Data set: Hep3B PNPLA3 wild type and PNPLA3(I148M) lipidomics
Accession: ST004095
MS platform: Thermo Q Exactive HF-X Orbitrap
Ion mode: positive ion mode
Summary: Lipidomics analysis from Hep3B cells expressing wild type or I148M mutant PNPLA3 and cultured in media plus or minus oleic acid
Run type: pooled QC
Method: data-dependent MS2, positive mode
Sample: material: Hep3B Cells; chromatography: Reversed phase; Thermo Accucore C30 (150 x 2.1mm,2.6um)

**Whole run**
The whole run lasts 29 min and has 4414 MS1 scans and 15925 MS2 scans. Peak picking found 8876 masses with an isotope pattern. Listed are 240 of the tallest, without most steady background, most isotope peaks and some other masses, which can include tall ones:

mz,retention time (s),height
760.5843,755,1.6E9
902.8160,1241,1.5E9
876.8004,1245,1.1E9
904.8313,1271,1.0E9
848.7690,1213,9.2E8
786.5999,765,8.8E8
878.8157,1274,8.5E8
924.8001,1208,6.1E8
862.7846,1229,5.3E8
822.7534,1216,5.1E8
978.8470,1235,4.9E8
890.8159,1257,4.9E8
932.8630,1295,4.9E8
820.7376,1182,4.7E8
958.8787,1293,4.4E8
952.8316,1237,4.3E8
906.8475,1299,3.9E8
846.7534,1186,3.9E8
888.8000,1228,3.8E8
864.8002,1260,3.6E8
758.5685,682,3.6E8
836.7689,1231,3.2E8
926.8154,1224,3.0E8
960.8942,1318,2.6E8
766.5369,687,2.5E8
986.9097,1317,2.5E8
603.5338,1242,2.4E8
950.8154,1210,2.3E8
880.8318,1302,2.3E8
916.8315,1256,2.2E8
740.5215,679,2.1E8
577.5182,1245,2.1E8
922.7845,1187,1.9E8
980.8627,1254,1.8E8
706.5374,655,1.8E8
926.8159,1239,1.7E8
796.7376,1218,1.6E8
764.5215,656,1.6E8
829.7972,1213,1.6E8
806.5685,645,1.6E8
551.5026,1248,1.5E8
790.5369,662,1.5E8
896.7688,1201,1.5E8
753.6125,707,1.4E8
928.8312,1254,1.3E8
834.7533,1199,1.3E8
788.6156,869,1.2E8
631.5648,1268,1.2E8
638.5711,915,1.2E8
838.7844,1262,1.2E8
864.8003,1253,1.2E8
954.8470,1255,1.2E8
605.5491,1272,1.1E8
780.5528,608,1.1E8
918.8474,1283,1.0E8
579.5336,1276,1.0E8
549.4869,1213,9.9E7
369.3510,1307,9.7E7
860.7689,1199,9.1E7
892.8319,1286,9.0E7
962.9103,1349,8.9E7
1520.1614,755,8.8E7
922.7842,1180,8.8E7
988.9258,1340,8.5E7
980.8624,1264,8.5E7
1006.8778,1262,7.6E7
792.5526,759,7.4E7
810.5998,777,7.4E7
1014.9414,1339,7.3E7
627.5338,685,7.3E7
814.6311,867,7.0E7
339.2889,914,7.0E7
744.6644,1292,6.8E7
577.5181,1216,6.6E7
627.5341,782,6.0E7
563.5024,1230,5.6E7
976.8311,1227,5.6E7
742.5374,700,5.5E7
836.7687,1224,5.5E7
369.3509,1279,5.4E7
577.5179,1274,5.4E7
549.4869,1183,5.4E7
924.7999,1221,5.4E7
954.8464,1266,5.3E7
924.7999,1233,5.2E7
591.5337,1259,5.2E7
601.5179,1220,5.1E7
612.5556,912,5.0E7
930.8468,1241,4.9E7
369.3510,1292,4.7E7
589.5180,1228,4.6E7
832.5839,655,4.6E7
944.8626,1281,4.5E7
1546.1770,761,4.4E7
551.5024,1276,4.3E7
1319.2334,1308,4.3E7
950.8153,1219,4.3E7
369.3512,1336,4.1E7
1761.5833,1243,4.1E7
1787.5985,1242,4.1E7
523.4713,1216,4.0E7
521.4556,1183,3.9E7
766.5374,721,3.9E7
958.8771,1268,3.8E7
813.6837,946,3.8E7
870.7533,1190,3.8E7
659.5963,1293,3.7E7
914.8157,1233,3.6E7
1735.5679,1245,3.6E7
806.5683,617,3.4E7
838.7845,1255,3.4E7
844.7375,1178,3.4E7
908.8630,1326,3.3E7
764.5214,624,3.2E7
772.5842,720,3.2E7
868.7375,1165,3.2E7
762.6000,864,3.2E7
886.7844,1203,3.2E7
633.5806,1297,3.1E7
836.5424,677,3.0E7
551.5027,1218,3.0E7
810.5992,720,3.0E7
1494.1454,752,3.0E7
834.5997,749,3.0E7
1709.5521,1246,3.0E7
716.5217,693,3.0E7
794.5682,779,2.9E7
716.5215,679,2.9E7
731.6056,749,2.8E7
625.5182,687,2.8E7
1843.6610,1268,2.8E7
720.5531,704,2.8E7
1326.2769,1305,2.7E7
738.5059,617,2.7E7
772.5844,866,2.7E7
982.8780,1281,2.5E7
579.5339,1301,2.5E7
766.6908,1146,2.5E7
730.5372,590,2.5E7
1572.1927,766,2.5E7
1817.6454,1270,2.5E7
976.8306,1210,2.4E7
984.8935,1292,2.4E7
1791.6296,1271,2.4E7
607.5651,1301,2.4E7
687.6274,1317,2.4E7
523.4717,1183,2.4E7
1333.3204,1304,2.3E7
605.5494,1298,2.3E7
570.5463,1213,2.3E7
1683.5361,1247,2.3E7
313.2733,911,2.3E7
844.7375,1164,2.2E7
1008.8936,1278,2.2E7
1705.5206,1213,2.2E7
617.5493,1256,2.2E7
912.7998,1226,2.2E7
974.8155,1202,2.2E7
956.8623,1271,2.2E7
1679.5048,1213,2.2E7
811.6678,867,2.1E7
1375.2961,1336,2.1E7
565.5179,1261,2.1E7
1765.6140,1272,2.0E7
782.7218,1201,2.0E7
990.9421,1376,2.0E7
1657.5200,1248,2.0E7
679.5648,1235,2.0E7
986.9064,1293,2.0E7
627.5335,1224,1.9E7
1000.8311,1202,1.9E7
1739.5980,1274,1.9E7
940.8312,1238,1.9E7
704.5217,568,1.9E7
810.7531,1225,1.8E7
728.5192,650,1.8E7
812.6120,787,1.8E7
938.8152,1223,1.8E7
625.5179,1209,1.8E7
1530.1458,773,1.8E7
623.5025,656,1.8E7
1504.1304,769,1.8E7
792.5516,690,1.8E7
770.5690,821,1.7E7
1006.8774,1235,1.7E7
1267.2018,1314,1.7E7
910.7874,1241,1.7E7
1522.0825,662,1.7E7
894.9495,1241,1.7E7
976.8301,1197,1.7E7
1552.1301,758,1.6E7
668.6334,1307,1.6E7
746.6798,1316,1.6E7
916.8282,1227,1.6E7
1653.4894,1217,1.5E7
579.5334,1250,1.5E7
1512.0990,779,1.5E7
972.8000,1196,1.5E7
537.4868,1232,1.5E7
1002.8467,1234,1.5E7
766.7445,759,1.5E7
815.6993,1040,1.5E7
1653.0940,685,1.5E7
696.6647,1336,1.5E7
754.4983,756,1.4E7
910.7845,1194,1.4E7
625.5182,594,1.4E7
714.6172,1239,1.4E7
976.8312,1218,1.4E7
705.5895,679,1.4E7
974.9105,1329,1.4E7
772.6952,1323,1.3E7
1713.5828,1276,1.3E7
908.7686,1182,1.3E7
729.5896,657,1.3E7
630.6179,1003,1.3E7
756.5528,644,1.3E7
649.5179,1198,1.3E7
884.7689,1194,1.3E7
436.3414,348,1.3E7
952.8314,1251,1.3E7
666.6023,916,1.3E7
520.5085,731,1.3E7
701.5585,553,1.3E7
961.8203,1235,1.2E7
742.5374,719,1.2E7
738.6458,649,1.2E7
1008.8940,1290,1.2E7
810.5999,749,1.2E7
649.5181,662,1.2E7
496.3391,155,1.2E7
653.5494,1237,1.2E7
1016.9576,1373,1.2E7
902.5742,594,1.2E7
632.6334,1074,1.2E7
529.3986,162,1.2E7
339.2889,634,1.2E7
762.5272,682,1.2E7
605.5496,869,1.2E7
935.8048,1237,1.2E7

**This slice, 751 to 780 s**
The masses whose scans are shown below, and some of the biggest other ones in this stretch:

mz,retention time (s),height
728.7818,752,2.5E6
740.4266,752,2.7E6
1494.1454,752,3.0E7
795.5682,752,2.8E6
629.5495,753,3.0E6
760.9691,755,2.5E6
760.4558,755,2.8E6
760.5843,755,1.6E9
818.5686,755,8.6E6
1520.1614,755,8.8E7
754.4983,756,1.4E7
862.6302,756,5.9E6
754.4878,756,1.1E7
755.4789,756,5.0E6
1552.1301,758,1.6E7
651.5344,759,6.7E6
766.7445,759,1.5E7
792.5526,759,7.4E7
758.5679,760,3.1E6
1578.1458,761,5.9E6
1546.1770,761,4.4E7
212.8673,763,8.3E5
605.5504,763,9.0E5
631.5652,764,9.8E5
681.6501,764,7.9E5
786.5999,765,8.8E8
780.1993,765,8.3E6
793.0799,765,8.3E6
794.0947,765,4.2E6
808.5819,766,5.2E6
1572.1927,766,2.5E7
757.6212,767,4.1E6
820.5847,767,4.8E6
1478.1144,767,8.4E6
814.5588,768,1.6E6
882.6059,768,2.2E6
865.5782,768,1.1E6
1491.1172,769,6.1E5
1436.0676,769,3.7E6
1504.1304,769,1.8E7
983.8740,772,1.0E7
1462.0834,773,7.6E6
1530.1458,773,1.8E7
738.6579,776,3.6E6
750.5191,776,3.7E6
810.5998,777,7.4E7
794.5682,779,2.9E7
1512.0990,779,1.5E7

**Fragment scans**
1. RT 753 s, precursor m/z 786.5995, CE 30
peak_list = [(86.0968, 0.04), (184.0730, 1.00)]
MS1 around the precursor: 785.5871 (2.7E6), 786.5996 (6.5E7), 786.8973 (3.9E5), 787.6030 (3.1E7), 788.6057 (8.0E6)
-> Composition C44H85NO8P+; not identified further. Likely class: Glycerophospholipids.
Annotated peaks:
- m/z 86.0968 C5H12N+
- m/z 184.0730 C5H15NO4P+

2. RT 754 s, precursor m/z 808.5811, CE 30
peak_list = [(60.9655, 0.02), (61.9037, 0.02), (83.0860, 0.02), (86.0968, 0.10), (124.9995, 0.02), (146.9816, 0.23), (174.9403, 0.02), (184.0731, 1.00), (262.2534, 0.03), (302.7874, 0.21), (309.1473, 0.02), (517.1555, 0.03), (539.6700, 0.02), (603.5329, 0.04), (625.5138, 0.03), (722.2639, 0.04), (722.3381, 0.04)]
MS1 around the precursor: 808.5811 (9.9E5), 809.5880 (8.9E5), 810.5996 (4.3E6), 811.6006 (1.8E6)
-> Appears at about the same time as scan 1, and the two masses fit one molecule, C44H84NO8P, as [M+H]+ there and [M+Na]+ here. The ion is then C44H84NNaO8P+.
Annotated peaks:
- m/z 86.0968 C5H12N+
- m/z 146.9816 C2H5NaO4P+
- m/z 603.5329 C37H72NaO4+

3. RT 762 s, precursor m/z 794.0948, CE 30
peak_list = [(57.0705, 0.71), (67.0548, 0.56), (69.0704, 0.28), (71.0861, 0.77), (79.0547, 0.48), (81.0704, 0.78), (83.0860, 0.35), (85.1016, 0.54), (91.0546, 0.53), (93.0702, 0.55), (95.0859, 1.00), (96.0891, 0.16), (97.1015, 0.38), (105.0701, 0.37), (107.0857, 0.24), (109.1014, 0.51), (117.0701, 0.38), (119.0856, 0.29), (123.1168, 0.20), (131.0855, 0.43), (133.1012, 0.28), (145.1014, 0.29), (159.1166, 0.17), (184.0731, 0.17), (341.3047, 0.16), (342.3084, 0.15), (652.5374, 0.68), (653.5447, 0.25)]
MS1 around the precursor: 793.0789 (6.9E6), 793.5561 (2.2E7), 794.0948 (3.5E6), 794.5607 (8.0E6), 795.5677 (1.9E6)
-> No confident formula. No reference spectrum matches. The spectrum may be mixed.

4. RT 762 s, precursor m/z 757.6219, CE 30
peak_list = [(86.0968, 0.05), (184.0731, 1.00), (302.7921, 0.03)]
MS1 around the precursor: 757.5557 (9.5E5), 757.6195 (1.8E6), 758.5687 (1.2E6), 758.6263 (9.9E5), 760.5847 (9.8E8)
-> Fragments are those of a sphingomyelin. Mass fits SM 38:2;O2, C43H85N2O6P, as [M+H]+. Sum composition; the individual chains are not resolved.
Annotated peaks:
- m/z 86.0968 C5H12N+
- m/z 184.0731 C5H15NO4P+

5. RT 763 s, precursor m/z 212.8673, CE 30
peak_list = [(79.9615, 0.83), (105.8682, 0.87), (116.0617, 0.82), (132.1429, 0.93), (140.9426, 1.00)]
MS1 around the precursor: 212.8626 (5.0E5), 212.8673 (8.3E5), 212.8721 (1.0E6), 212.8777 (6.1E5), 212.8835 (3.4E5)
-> Reads as inorganic or metal-containing ion. The spectrum may be mixed.

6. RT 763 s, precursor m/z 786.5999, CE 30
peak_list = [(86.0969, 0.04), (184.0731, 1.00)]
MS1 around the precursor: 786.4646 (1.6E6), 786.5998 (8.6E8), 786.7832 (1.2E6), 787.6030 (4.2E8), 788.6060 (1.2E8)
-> Composition C44H85NO8P+; not identified further. Likely class: Glycerophospholipids.
Annotated peaks:
- m/z 86.0969 C5H12N+
- m/z 184.0731 C5H15NO4P+

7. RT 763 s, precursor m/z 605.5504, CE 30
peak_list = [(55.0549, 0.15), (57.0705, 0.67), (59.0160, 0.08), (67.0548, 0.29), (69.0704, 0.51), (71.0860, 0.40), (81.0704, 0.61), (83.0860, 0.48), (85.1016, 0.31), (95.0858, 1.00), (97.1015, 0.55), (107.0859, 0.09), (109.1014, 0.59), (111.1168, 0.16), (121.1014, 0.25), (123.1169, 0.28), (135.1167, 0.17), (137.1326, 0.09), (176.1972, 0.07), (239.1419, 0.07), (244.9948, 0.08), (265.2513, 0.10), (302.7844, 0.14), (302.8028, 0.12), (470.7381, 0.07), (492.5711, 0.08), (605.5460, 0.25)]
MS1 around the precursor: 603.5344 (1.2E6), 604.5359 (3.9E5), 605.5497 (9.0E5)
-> Likely formula C39H74O5 ([M+H-H2O]+, ion C39H73O4+). Likely class: Glycerolipids.
Annotated peaks:
- m/z 55.0549 C4H7+
- m/z 57.0705 C4H9+
- m/z 67.0548 C5H7+
- m/z 69.0704 C5H9+
- m/z 71.0860 C5H11+
- m/z 81.0704 C6H9+
- m/z 83.0860 C6H11+
- m/z 85.1016 C6H13+
- m/z 95.0858 C7H11+
- m/z 97.1015 C7H13+
- m/z 107.0859 C8H11+
- m/z 109.1014 C8H13+
- m/z 111.1168 C8H15+
- m/z 121.1014 C9H13+
- m/z 123.1169 C9H15+
- m/z 135.1167 C10H15+
- m/z 137.1326 C10H17+
- m/z 605.5460 C39H73O4+ (precursor)

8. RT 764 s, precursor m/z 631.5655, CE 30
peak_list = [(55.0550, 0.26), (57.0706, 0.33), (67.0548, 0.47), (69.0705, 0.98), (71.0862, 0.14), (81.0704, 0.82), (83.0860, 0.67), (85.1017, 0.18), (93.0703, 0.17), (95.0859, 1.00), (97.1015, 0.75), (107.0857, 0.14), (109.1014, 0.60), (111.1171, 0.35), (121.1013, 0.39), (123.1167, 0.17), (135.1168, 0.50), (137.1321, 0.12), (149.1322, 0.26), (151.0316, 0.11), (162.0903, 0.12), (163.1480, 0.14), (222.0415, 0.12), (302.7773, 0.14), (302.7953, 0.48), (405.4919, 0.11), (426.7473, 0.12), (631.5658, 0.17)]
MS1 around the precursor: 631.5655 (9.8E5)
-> Best ion formula, uncertain: C41H75O4+.
Annotated peaks:
- m/z 55.0550 C4H7+
- m/z 57.0706 C4H9+
- m/z 67.0548 C5H7+
- m/z 69.0705 C5H9+
- m/z 71.0862 C5H11+
- m/z 81.0704 C6H9+
- m/z 83.0860 C6H11+
- m/z 85.1017 C6H13+
- m/z 93.0703 C7H9+
- m/z 95.0859 C7H11+
- m/z 97.1015 C7H13+
- m/z 107.0857 C8H11+
- m/z 109.1014 C8H13+
- m/z 111.1171 C8H15+
- m/z 121.1013 C9H13+
- m/z 123.1167 C9H15+
- m/z 135.1168 C10H15+
- m/z 137.1321 C10H17+
- m/z 149.1322 C11H17+
- m/z 163.1480 C12H19+
- m/z 631.5658 C41H75O4+ (precursor)

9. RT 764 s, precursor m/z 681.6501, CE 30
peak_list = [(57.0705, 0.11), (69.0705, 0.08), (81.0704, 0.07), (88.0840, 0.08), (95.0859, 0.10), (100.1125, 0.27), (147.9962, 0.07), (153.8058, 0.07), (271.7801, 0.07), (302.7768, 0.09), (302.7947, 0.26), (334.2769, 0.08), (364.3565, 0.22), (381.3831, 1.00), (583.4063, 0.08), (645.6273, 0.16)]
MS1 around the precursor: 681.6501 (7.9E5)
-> Composition C42H85N2O4+; not identified further.

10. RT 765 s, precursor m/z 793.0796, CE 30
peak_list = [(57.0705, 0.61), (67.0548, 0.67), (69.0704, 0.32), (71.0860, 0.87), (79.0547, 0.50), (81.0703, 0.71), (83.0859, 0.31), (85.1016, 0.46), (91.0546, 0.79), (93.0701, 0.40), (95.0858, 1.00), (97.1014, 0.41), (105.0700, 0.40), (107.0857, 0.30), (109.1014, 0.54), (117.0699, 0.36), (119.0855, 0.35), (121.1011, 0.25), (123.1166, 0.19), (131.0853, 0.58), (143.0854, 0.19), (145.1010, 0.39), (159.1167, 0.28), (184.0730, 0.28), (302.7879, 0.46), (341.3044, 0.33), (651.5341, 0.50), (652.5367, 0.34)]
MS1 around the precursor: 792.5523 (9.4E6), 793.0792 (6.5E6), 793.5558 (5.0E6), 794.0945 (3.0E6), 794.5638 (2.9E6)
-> No confident formula. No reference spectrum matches.

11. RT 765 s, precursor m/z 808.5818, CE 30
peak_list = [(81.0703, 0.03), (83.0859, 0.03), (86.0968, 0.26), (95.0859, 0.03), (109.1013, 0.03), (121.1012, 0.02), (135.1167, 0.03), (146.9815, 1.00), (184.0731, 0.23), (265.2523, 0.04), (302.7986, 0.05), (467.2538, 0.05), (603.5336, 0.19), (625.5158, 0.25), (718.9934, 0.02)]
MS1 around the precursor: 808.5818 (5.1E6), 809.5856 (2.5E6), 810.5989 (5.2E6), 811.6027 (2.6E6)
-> Comes out with scan 1, and together they fit one molecule, C44H84NO8P, as [M+H]+ there and [M+Na]+ here. So this ion is probably C44H84NNaO8P+.
Annotated peaks:
- m/z 86.0968 C5H12N+
- m/z 146.9815 C2H5NaO4P+
- m/z 467.2538 C23H41NaO6P+
- m/z 603.5336 C37H72NaO4+

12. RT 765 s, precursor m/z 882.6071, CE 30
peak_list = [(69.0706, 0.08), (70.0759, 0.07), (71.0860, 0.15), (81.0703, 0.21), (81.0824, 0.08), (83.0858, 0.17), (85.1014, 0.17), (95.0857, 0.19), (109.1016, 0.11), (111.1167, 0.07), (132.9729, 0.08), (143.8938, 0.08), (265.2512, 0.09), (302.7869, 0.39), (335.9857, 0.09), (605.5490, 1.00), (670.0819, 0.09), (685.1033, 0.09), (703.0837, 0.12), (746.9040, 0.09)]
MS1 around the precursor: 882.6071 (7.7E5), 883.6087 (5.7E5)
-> phosphatidylinositol; PI 36:1; C45H85O13P; [M+NH4]+.
Annotated peaks:
- m/z 69.0706 C5H9+
- m/z 71.0860 C5H11+
- m/z 81.0703 C6H9+
- m/z 83.0858 C6H11+
- m/z 85.1014 C6H13+
- m/z 95.0857 C7H11+
- m/z 109.1016 C8H13+
- m/z 111.1167 C8H15+

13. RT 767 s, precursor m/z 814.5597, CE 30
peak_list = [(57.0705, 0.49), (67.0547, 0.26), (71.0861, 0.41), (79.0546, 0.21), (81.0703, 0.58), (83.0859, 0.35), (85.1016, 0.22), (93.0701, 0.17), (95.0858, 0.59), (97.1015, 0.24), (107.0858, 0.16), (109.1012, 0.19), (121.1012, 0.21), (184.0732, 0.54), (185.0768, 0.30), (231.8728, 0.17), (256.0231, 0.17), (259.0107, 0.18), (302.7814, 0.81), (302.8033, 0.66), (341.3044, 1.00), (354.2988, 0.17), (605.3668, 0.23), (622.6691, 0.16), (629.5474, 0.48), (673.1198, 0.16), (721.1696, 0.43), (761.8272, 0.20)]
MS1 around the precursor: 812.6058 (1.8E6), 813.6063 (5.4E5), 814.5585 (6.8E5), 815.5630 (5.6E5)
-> No confident formula. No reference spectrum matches.

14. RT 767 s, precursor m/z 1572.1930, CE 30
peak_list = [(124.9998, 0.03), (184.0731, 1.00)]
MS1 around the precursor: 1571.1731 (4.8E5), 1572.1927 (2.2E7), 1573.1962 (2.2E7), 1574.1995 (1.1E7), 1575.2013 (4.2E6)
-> Elutes with scan 11, and together they fit one molecule, C44H84NO8P, as [M+Na]+ there and [2M+H]+ here. Tentatively the lipid PC 36:2 (C44H84NO8P, [2M+H]+). This ion alone may not settle the call.
Annotated peaks:
- m/z 184.0731 C5H15NO4P+

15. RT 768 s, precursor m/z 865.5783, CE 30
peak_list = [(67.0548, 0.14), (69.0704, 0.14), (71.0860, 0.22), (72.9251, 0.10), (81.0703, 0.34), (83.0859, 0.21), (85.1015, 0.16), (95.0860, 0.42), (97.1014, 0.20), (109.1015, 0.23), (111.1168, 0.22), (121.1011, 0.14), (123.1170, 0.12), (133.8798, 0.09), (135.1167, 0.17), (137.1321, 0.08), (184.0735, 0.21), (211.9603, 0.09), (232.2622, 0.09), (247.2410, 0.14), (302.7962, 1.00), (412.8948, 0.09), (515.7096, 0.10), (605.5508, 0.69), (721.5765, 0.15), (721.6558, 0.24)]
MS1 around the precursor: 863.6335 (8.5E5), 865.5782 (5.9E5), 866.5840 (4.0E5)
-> Elutes with scan 12, and the two masses fit one molecule, C45H85O13P, as [M+NH4]+ there and [M+H]+ here. The ion is then C45H86O13P+.
Annotated peaks:
- m/z 67.0548 C5H7+
- m/z 69.0704 C5H9+
- m/z 71.0860 C5H11+
- m/z 81.0703 C6H9+
- m/z 83.0859 C6H11+
- m/z 85.1015 C6H13+
- m/z 95.0860 C7H11+
- m/z 97.1014 C7H13+
- m/z 109.1015 C8H13+
- m/z 111.1168 C8H15+
- m/z 121.1011 C9H13+
- m/z 123.1170 C9H15+
- m/z 135.1167 C10H15+
- m/z 137.1321 C10H17+
- m/z 605.5508 C39H73O4+
- m/z 721.5765 C40H82O8P+

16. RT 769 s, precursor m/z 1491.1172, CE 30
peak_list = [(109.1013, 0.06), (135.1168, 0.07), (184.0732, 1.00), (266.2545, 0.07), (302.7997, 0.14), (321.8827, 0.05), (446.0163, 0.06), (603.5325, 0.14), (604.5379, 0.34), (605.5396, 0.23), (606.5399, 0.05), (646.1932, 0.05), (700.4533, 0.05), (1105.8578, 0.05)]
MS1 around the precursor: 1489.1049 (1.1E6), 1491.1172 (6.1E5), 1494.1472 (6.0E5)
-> No confident formula. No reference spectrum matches.

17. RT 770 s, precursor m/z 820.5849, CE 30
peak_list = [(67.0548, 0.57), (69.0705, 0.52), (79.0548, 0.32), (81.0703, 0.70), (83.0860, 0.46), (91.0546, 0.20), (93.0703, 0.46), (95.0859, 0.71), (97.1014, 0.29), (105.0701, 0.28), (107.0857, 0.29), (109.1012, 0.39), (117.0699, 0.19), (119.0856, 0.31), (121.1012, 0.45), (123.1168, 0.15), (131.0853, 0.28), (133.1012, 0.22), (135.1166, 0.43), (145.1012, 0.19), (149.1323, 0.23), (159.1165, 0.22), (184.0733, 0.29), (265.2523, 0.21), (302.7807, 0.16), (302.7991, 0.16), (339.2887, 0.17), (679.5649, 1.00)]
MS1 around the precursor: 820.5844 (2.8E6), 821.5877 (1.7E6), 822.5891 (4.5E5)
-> Composition C47H83NO8P+; not identified further. Likely class: Glycerophospholipids.
Annotated peaks:
- m/z 67.0548 C5H7+
- m/z 69.0705 C5H9+
- m/z 79.0548 C6H7+
- m/z 81.0703 C6H9+
- m/z 83.0860 C6H11+
- m/z 91.0546 C7H7+
- m/z 93.0703 C7H9+
- m/z 95.0859 C7H11+
- m/z 97.1014 C7H13+
- m/z 105.0701 C8H9+
- m/z 107.0857 C8H11+
- m/z 109.1012 C8H13+
- m/z 117.0699 C9H9+
- m/z 119.0856 C9H11+
- m/z 121.1012 C9H13+
- m/z 123.1168 C9H15+
- m/z 131.0853 C10H11+
- m/z 133.1012 C10H13+
- m/z 135.1166 C10H15+
- m/z 145.1012 C11H13+
- m/z 149.1323 C11H17+
- m/z 159.1165 C12H15+
- m/z 184.0733 C5H15NO4P+
- m/z 265.2523 C18H33O+

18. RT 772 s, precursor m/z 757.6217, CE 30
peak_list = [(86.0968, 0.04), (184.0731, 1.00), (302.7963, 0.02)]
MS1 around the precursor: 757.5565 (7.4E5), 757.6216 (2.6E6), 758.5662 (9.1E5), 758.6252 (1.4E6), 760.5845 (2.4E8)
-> [M+H]+ of SM 38:2;O2, C43H85N2O6P (rule-based lipid annotation).
Annotated peaks:
- m/z 184.0731 C5H15NO4P+

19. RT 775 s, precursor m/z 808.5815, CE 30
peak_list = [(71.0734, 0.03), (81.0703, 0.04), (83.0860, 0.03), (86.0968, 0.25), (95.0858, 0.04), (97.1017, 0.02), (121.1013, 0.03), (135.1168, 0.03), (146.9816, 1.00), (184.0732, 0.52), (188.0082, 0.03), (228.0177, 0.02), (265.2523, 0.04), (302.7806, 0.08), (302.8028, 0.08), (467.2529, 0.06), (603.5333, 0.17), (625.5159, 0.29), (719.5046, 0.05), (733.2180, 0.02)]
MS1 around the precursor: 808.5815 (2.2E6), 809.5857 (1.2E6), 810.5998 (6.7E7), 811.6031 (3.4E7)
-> Elutes with scan 14, and together they fit one molecule, C44H84NO8P, as [2M+H]+ there and [M+Na]+ here. That would make the ion C44H84NNaO8P+.
Annotated peaks:
- m/z 86.0968 C5H12N+
- m/z 95.0858 C7H11+
- m/z 146.9816 C2H5NaO4P+
- m/z 265.2523 C18H33O+
- m/z 603.5333 C37H72NaO4+

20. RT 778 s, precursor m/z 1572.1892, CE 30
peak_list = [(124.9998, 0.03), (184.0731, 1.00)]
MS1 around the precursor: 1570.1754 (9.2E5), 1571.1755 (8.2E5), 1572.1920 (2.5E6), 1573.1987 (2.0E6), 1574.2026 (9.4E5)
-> This mass peaks at the same time as that of scan 11, and together they fit one molecule, C44H84NO8P, as [M+Na]+ there and [2M+H]+ here. Probably PC 36:2, C44H84NO8P, as [2M+H]+. This ion alone may not settle the call.
Annotated peaks:
- m/z 184.0731 C5H15NO4P+

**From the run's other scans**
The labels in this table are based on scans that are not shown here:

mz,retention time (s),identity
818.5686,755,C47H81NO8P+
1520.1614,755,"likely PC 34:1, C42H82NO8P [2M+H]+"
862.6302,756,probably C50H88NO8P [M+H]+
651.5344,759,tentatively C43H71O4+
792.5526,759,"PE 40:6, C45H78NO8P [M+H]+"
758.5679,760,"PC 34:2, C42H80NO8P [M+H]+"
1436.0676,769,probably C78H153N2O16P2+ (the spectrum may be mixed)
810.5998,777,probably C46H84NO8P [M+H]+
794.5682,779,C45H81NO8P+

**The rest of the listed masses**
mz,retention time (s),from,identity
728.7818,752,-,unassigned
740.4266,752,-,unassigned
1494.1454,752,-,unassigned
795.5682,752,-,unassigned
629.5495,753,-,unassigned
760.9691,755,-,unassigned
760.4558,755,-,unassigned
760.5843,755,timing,probably [M+H]+ of the molecule that gives 1520.1614 (likely PC 34:1)
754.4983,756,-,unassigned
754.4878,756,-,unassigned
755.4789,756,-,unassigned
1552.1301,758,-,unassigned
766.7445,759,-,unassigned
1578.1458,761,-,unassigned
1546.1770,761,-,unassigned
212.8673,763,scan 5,probably an inorganic or metal-containing ion
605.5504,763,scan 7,probably C39H74O5 [M+H-H2O]+
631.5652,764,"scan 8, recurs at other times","tentatively C41H75O4+ (perhaps background, or a peak's tail)"
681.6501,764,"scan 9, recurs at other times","probably C42H85N2O4+ (perhaps background, or a peak's tail)"
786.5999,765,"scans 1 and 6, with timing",probably [M+H]+ of the molecule that gives 1572.1927 (likely PC 36:2)
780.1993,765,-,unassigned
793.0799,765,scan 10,unassigned
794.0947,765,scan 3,unassigned
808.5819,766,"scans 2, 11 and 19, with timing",probably [M+Na]+ of the molecule that gives 1572.1927 (likely PC 36:2)
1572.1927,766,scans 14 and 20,"likely PC 36:2, C44H84NO8P [2M+H]+"
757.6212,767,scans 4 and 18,"SM 38:2;O2, C43H85N2O6P [M+H]+"
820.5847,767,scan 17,C47H83NO8P+
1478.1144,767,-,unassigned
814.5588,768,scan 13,unassigned
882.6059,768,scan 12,"PI 36:1, C45H85O13P [M+NH4]+"
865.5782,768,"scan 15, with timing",probably [M+H]+ of the molecule that gives 882.6059 (PI 36:1)
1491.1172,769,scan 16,unassigned
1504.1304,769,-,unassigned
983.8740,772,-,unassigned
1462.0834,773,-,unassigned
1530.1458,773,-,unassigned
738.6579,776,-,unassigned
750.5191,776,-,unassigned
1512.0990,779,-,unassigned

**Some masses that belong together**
- At 755 s, 2 masses probably come from one molecule, likely PC 34:1 (C42H82NO8P): 1520.1614 [2M+H]+ and 760.5843 [M+H]+.
- At 766 s, 3 masses probably come from one molecule, likely PC 36:2 (C44H84NO8P): 1572.1927 [2M+H]+, 786.5999 [M+H]+ and 808.5819 [M+Na]+.
- At 768 s, 2 masses probably come from one molecule, PI 36:1 (C45H85O13P): 882.6059 [M+NH4]+ and 865.5782 [M+H]+.